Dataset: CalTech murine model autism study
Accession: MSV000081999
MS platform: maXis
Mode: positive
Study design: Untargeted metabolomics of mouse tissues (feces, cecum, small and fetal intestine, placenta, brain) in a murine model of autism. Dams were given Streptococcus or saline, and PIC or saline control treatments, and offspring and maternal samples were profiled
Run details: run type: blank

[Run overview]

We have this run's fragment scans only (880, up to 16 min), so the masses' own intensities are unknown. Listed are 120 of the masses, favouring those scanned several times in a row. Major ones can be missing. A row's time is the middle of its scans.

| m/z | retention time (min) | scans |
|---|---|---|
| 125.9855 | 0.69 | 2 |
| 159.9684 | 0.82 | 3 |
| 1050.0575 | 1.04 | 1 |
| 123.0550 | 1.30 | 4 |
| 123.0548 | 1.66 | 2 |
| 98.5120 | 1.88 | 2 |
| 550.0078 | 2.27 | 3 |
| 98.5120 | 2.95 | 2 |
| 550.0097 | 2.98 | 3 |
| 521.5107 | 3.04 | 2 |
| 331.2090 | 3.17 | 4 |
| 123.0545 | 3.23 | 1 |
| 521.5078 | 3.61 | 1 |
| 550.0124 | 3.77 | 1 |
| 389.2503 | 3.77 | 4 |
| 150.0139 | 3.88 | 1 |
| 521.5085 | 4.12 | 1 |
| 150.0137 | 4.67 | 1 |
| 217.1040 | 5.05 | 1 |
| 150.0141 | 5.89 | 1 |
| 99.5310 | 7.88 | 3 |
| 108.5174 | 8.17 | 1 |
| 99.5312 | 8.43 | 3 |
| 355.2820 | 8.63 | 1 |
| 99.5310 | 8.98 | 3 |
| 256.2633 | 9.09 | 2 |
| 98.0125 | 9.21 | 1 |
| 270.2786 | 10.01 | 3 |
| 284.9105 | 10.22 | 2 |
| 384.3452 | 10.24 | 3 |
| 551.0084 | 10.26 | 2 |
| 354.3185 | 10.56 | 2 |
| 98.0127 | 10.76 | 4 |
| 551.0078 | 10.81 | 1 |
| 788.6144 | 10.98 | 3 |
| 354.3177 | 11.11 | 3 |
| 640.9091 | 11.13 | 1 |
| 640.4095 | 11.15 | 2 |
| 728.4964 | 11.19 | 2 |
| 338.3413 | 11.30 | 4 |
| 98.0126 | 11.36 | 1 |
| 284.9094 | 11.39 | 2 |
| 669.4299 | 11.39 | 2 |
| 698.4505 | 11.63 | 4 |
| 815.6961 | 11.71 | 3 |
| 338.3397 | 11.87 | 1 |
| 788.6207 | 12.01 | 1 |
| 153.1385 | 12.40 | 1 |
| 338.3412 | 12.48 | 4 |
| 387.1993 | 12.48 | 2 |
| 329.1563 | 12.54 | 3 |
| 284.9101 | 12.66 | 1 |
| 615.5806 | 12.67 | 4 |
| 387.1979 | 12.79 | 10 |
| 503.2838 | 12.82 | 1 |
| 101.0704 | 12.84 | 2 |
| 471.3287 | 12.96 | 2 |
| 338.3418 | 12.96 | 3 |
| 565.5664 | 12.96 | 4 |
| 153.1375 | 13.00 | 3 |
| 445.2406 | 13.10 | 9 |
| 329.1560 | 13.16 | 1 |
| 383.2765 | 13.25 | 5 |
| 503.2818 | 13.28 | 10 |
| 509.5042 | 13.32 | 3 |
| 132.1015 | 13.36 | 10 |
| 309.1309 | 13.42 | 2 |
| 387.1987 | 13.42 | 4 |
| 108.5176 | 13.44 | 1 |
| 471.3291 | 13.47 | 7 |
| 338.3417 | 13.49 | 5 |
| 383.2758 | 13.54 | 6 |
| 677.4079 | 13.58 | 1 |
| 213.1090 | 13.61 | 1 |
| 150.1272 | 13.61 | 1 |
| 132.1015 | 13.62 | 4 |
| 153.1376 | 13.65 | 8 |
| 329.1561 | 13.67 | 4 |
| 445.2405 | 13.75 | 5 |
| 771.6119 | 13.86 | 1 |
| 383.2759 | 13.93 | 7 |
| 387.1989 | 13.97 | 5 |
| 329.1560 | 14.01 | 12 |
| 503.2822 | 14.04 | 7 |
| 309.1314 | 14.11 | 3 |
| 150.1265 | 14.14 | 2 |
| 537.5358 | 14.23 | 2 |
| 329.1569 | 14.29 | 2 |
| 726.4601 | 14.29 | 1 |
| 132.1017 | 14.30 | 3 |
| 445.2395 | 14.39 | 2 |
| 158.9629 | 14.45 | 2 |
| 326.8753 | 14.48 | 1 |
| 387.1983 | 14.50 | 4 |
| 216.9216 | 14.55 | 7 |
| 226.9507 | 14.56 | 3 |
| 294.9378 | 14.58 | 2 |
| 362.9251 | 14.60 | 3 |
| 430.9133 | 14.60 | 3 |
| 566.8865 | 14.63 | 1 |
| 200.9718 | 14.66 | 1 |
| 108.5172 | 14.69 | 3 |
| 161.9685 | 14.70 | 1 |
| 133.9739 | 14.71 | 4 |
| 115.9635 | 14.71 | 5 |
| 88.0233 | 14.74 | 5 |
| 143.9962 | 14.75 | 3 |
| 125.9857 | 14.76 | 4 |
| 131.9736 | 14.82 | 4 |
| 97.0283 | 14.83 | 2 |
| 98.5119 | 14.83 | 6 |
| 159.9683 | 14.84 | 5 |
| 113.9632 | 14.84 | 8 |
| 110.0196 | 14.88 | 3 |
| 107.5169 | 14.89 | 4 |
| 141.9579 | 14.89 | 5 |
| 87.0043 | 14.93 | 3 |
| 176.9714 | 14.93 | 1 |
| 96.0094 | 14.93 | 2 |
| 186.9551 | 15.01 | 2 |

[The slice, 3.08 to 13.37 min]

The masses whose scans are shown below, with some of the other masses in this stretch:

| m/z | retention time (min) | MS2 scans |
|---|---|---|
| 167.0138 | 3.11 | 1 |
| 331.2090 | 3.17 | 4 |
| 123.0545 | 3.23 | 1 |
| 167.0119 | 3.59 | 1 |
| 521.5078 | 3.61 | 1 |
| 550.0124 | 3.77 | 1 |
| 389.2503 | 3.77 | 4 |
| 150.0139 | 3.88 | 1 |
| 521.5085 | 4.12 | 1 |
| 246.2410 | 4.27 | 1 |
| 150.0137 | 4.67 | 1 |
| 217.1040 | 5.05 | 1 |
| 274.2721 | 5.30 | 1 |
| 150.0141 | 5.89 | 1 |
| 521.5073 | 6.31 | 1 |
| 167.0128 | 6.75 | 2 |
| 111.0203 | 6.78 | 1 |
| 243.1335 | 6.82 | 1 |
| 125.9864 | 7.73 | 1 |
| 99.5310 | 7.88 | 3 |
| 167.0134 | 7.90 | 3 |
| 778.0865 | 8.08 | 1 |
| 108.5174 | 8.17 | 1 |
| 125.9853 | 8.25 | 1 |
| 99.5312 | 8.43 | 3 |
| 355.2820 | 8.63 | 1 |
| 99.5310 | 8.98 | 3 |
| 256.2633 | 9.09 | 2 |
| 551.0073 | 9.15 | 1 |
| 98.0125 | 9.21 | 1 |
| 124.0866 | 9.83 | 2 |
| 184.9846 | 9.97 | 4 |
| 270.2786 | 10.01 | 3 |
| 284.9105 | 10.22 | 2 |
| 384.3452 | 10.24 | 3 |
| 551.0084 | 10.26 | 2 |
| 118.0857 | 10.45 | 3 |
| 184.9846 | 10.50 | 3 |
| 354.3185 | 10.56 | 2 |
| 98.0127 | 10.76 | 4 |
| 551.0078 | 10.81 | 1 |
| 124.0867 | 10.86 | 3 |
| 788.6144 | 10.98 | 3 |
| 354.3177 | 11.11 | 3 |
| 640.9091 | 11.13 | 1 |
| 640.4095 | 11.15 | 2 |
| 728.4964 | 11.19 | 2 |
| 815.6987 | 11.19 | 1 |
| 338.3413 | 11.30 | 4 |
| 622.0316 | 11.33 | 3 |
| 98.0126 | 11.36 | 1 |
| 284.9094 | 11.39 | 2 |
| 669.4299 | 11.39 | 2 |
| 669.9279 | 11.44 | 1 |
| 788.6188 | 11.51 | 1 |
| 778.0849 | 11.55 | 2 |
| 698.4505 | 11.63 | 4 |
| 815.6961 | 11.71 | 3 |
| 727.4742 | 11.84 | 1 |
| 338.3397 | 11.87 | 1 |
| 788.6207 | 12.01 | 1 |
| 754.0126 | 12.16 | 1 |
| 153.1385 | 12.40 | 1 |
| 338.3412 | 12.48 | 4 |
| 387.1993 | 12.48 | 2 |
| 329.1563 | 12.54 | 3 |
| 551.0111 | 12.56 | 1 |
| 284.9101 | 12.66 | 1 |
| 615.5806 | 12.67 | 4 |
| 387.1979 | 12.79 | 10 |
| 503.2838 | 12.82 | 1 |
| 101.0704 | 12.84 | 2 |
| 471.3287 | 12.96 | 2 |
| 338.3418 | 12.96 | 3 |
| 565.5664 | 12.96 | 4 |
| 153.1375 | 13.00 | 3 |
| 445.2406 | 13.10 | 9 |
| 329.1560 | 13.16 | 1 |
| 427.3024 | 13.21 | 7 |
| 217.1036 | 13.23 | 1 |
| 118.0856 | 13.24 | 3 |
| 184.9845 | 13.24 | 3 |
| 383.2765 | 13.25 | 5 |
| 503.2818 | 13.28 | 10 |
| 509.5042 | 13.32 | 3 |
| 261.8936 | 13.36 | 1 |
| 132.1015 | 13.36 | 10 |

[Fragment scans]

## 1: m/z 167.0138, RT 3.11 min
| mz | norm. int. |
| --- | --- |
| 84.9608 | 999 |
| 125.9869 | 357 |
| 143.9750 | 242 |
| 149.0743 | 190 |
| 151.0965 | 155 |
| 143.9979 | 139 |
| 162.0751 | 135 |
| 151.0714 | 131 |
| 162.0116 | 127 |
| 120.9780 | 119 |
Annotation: Likely inorganic or metal-containing ion. A better scan would help confirm this. Estimated probability 0.62.

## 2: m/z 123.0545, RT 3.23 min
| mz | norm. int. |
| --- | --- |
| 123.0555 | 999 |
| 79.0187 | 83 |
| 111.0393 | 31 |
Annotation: Likely formula C6H6N2O ([M+H]+, ion C6H7N2O+). A better scan would help confirm this. Estimated probability 0.84.
Possible structures for C6H6N2O [M+H]+ (probability):
Nicotinamide, NC(=O)c1cccnc1 (0.39)
Isonicotinamide, NC(=O)c1ccncc1 (0.10)
4H-pyrrolo[1,2-e][1,2,5]oxadiazine, C1=NOc2cccn2C1 (0.05)
other (0.46)
Annotated peaks:
79.0187 C5H3O+ loss of CH4N2
123.0555 precursor

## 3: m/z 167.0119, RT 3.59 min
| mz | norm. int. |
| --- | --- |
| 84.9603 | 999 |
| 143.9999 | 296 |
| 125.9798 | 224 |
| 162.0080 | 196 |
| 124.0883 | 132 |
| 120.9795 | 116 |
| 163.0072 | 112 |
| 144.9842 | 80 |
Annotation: Likely calcium adduct ion: CaC5H7N2O2+. Estimated probability 0.86.

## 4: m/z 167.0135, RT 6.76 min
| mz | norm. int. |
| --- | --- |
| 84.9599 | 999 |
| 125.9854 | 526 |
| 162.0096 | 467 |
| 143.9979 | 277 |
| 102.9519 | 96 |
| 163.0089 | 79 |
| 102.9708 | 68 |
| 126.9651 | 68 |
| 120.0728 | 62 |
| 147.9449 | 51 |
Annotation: Likely inorganic or metal-containing ion. Estimated probability 0.80.

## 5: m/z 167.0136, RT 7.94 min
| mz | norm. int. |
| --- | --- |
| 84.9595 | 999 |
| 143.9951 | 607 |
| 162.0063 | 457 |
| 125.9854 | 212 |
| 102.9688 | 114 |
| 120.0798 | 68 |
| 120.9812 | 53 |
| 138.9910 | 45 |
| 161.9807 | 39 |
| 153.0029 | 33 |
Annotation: Likely manganese adduct ion: MnC6H10NO+. Estimated probability 0.63.

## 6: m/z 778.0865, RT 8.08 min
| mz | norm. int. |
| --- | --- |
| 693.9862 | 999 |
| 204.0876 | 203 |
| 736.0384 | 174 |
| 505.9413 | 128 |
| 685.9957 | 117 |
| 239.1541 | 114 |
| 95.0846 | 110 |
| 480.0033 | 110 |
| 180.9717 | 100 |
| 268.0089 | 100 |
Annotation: Precursor loses C3H6 to 736.0384. Formula: undetermined. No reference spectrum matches.

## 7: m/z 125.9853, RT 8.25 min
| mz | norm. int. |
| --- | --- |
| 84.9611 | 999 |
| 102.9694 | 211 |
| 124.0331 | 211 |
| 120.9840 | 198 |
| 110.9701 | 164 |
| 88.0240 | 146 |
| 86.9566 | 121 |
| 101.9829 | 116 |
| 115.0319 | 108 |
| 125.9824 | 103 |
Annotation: Likely inorganic or metal-containing ion. Estimated probability 0.80.

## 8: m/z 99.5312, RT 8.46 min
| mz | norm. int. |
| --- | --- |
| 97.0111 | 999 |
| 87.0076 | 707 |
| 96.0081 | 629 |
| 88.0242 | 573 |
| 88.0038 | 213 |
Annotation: Formula: undetermined. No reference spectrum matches.

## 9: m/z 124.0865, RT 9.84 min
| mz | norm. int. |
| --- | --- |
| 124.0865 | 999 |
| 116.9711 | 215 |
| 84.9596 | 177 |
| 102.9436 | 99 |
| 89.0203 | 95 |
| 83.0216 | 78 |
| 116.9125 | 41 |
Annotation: Best ion formula, uncertain: C6H10N3+. A better scan would help confirm this.

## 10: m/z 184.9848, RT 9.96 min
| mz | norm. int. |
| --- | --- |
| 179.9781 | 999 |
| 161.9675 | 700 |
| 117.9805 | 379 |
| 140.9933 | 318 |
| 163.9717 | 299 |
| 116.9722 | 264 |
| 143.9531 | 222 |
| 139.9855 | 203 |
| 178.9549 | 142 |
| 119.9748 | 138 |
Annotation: Likely inorganic or metal-containing ion. A better scan would help confirm this. Estimated probability 0.78.

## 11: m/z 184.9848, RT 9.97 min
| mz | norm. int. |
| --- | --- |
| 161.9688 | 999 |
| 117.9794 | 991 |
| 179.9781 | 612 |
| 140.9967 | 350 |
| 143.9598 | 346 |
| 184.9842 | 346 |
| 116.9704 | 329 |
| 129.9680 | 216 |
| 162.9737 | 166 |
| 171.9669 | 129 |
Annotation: Likely inorganic or metal-containing ion. Estimated probability 0.80.

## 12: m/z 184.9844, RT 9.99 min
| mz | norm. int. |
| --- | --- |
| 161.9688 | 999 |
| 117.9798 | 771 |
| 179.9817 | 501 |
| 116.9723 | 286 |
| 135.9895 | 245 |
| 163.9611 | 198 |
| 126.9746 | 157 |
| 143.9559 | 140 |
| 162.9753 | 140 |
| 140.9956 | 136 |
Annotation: Likely inorganic or metal-containing ion. Estimated probability 0.80.

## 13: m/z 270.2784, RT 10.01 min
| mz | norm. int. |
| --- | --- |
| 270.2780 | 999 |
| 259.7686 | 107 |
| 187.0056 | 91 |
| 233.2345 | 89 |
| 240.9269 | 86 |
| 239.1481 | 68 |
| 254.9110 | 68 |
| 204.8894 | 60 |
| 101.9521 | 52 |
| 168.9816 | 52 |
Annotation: Best ion formula, uncertain: C17H36NO+. A better scan would help confirm this.

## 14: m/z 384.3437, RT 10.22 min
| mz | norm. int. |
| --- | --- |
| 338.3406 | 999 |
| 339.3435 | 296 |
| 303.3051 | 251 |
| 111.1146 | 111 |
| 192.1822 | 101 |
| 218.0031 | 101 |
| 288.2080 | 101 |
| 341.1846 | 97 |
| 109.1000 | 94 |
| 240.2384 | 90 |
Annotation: Composition C23H46NO3+; not identified further. A better scan would help confirm this. Estimated probability 0.93.
Annotated peaks:
109.1000 C8H13+
303.3051 C22H39+
338.3406 C22H44NO+ loss of CH2O2

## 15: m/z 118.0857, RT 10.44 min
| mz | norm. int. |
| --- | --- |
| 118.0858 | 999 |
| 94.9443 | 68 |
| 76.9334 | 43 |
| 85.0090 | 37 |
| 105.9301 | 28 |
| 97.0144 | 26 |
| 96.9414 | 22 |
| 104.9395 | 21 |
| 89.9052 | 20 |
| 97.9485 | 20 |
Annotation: Best ion formula, uncertain: C5H12NO2+.

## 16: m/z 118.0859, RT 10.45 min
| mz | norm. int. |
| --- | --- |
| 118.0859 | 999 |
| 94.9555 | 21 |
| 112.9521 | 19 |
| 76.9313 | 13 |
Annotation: Best ion formula, uncertain: C5H12NO2+.

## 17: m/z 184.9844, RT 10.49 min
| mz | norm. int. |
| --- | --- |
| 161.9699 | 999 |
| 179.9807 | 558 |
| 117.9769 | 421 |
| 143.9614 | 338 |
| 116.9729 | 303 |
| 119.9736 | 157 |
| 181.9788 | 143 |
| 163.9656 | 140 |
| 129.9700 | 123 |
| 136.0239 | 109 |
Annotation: Likely inorganic or metal-containing ion. Estimated probability 0.80.

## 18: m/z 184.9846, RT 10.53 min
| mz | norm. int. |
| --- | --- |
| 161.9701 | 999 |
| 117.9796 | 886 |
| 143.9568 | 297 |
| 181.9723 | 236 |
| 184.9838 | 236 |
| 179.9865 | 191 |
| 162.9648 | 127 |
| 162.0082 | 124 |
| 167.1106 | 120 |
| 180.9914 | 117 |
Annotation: Likely inorganic or metal-containing ion. A better scan would help confirm this. Estimated probability 0.78.

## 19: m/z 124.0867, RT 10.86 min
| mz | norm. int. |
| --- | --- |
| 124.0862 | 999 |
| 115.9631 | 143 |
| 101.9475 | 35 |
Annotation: Likely formula C6H9N3 ([M+H]+, ion C6H10N3+).

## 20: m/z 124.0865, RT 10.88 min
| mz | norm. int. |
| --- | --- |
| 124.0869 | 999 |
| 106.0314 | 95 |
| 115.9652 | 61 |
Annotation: Best ion formula, uncertain: C6H10N3+. A better scan would help confirm this.

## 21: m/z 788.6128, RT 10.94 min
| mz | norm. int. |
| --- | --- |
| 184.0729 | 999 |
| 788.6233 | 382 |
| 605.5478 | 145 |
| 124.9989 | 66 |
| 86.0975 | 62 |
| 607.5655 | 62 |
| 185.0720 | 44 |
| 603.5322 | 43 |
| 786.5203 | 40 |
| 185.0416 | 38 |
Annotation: PC 36:1, C44H86NO8P, [M+H]+; phosphatidylcholine by its class-specific fragments.
Annotated peaks:
86.0975 C5H12N+
124.9989 C2H6O4P+
184.0729 C5H15NO4P+
603.5322 C39H71O4+
605.5478 C39H73O4+
607.5655 C39H75O4+
788.6233 precursor

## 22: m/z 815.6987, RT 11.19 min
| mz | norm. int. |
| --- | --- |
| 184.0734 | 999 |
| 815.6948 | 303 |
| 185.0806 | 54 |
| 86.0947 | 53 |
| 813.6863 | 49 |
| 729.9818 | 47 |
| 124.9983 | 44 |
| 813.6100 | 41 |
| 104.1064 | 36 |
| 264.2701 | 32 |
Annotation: Lipid: SM 42:1;O2 (C47H95N2O6P, [M+H]+).
Annotated peaks:
184.0734 C5H15NO4P+
815.6948 precursor

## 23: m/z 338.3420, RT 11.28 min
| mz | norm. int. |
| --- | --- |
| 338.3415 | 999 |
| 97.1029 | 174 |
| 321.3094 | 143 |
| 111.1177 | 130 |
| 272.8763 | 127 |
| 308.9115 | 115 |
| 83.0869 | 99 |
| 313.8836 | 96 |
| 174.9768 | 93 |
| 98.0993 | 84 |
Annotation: Best ion formula, uncertain: C22H44NO+.

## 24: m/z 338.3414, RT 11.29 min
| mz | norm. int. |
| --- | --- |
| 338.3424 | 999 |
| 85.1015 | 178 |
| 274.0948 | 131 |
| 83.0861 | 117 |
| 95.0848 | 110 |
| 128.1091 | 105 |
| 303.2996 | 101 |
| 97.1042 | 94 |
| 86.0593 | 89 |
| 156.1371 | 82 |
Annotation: Best ion formula, uncertain: C22H44NO+.

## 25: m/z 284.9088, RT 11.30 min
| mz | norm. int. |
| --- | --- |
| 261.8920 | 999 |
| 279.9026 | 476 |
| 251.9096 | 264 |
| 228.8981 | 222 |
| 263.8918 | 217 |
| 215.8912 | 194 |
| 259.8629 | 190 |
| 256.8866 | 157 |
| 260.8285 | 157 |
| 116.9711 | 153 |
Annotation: Formula: undetermined. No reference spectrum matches.

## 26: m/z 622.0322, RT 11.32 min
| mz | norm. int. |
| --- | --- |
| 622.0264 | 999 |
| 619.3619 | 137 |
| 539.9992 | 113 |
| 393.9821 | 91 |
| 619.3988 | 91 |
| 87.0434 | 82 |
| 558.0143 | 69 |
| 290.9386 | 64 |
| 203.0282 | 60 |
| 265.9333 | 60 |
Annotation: Precursor loses CH2O2 + H2O to 558.0143. Formula: undetermined. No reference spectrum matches.

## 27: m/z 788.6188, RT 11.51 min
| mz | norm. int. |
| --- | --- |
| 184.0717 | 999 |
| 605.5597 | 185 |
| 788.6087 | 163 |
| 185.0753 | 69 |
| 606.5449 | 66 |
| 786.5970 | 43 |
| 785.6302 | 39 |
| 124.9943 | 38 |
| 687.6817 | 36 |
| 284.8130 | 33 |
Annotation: [M+H]+ of PC 36:1, C44H86NO8P (rule-based lipid annotation).
Annotated peaks:
184.0717 C5H15NO4P+
606.5449 C38H72NO4+
788.6087 precursor

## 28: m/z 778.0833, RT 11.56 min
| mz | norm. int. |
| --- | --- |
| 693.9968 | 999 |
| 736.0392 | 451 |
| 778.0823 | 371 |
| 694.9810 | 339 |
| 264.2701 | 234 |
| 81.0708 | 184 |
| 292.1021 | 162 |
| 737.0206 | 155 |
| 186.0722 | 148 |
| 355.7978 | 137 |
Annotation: Precursor loses C3H6 to 736.0392. Formula: undetermined. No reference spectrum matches.

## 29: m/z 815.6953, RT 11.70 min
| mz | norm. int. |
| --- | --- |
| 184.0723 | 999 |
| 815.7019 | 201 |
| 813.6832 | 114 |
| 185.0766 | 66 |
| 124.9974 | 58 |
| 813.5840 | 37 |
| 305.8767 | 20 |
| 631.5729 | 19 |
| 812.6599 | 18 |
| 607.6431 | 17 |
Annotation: SM 42:1;O2, C47H95N2O6P, [M+H]+; sphingomyelin by its class-specific fragments.
Annotated peaks:
124.9974 C4HN2O3+
184.0723 C5H15NO4P+
815.7019 precursor

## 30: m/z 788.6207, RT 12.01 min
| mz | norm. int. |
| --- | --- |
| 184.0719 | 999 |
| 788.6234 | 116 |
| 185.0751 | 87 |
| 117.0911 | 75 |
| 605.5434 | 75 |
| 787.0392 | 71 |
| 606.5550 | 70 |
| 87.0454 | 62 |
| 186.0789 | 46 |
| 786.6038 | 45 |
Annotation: Likely formula C44H86NO8P ([M+H]+, ion C44H87NO8P+). Estimated probability 0.78. Class: Glycerophospholipids.
Annotated peaks:
117.0911 C6H13O2+
184.0719 C5H15NO4P+
788.6234 precursor

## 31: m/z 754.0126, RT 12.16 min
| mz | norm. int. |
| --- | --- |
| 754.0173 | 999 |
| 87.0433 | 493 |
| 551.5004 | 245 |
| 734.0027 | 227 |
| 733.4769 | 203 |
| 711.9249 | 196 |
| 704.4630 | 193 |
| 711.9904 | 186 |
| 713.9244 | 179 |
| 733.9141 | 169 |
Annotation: Precursor loses HF to 734.0027. Formula: undetermined. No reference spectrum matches.

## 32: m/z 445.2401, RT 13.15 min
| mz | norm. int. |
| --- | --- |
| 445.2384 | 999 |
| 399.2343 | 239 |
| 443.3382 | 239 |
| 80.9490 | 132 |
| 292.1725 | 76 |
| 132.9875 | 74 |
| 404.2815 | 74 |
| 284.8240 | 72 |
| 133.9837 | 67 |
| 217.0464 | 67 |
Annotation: Precursor loses CH2O2 to 399.2343. Formula: undetermined. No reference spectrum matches.

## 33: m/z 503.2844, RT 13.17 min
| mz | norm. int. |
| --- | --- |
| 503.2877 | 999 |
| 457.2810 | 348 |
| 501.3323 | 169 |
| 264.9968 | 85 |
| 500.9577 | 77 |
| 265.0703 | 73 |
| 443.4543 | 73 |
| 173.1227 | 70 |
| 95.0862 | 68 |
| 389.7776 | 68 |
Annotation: Precursor loses CH2O2 to 457.2810. Formula: undetermined. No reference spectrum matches.

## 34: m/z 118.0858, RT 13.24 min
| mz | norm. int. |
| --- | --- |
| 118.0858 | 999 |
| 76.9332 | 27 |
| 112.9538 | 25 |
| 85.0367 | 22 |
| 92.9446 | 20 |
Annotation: Best ion formula, uncertain: C5H12NO2+.

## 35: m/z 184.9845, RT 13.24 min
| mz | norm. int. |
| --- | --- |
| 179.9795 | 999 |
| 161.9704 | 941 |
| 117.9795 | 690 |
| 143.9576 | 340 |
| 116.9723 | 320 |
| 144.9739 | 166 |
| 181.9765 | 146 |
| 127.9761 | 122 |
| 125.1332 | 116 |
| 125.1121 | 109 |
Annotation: Likely inorganic or metal-containing ion. Estimated probability 0.80.

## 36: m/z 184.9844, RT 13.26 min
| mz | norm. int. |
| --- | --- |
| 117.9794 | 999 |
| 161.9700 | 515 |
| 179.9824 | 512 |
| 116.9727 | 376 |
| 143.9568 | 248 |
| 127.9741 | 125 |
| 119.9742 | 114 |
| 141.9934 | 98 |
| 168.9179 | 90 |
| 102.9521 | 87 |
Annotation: Likely inorganic or metal-containing ion. Estimated probability 0.80.

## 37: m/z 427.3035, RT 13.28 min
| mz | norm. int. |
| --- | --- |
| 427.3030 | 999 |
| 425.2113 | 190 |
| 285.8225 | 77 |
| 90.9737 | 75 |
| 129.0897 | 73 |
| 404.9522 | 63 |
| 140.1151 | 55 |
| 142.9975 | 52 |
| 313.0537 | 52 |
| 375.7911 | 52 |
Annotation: Formula: undetermined. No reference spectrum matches.

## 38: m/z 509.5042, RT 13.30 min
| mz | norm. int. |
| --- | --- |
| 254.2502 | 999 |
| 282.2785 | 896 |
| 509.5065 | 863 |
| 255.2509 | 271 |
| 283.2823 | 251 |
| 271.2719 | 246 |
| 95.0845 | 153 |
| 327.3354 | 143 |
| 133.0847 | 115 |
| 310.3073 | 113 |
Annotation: Composition C32H65N2O2+; not identified further. A better scan would help confirm this.

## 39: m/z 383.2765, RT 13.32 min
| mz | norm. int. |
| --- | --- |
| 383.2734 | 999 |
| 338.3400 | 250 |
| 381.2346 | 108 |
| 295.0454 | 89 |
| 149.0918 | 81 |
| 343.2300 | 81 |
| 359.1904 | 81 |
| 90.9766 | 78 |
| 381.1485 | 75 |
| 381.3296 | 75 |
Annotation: Formula: undetermined. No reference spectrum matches.

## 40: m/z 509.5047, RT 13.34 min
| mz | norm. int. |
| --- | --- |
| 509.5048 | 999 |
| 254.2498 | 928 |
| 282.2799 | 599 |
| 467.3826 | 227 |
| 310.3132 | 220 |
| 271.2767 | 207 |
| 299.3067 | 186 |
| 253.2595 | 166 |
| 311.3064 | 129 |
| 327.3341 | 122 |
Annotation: Composition C32H65N2O2+; not identified further. A better scan would help confirm this.

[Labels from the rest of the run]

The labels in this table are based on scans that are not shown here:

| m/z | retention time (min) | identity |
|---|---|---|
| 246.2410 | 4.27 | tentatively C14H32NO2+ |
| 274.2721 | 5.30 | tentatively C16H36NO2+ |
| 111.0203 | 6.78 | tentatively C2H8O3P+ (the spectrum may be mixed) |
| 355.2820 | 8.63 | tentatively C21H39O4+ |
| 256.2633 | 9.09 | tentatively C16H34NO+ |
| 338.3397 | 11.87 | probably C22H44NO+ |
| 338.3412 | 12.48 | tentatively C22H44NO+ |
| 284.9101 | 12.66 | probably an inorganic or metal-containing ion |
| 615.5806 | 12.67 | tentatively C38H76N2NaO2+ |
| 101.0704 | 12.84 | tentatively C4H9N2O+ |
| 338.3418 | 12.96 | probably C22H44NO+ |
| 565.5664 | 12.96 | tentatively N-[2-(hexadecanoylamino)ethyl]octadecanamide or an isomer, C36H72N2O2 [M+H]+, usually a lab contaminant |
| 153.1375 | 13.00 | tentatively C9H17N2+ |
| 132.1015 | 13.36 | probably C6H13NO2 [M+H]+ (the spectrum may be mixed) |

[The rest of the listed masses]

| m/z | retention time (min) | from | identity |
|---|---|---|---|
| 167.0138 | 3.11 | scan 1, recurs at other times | probably an inorganic or metal-containing ion (perhaps background, or a peak's tail) |
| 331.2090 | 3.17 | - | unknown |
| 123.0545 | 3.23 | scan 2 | probably C6H6N2O [M+H]+ |
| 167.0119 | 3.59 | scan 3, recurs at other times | probably a calcium adduct ion (perhaps background, or a peak's tail) |
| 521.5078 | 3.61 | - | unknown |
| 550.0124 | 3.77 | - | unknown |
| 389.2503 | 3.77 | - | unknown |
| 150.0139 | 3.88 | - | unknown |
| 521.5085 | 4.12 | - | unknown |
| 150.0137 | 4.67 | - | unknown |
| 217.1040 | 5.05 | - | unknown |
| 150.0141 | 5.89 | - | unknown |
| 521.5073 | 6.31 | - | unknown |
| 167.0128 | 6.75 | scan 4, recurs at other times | probably an inorganic or metal-containing ion (perhaps background, or a peak's tail) |
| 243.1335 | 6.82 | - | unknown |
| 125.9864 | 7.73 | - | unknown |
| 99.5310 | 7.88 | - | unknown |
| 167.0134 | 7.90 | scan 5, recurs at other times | probably a manganese adduct ion (perhaps background, or a peak's tail) |
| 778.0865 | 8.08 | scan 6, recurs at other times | unknown (perhaps background, or a peak's tail) |
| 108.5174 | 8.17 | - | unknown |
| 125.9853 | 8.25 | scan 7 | probably an inorganic or metal-containing ion |
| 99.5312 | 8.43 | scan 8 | unknown |
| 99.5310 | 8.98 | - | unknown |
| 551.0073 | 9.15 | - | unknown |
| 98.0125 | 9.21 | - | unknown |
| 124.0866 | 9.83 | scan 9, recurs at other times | tentatively C6H10N3+ (perhaps background, or a peak's tail) |
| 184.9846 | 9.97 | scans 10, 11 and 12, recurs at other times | probably an inorganic or metal-containing ion (perhaps background, or a peak's tail) |
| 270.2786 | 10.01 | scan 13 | tentatively C17H36NO+ |
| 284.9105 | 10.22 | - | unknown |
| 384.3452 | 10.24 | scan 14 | probably C23H46NO3+ |
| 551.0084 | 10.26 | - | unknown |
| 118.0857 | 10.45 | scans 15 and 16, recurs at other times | tentatively C5H12NO2+ (perhaps background, or a peak's tail) |
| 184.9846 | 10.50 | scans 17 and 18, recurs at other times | probably an inorganic or metal-containing ion (perhaps background, or a peak's tail) |
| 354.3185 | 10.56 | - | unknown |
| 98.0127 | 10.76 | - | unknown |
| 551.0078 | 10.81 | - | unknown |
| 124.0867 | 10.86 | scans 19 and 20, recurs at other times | probably C6H9N3 [M+H]+ (perhaps background, or a peak's tail) |
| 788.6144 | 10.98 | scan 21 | PC 36:1, C44H86NO8P [M+H]+ |
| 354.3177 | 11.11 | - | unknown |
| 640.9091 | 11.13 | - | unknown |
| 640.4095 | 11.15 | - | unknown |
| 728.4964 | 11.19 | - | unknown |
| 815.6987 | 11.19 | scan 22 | SM 42:1;O2, C47H95N2O6P [M+H]+ |
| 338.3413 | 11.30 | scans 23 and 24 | tentatively C22H44NO+ |
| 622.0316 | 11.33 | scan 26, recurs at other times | unknown (perhaps background, or a peak's tail) |
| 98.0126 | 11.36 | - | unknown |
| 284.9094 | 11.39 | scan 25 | unknown |
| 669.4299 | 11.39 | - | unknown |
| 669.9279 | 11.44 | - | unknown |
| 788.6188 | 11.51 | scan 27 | PC 36:1, C44H86NO8P [M+H]+ |
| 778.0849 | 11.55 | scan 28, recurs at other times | unknown (perhaps background, or a peak's tail) |
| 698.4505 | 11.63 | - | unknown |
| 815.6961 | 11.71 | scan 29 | SM 42:1;O2, C47H95N2O6P [M+H]+ |
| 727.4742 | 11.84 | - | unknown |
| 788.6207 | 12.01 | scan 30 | probably C44H86NO8P [M+H]+ |
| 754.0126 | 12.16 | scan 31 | unknown |
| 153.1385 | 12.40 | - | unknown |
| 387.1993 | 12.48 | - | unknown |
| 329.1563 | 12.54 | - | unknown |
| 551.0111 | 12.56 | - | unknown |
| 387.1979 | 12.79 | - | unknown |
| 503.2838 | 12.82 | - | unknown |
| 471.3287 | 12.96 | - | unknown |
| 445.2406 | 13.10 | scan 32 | unknown |
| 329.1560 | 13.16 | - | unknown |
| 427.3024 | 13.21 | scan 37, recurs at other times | unknown (perhaps background, or a peak's tail) |
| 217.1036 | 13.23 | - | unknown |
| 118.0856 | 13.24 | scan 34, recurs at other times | tentatively C5H12NO2+ (perhaps background, or a peak's tail) |
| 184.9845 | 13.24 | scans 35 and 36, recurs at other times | probably an inorganic or metal-containing ion (perhaps background, or a peak's tail) |
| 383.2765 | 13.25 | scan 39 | unknown |
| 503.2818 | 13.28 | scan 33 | unknown |
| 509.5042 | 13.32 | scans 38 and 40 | probably C32H65N2O2+ |
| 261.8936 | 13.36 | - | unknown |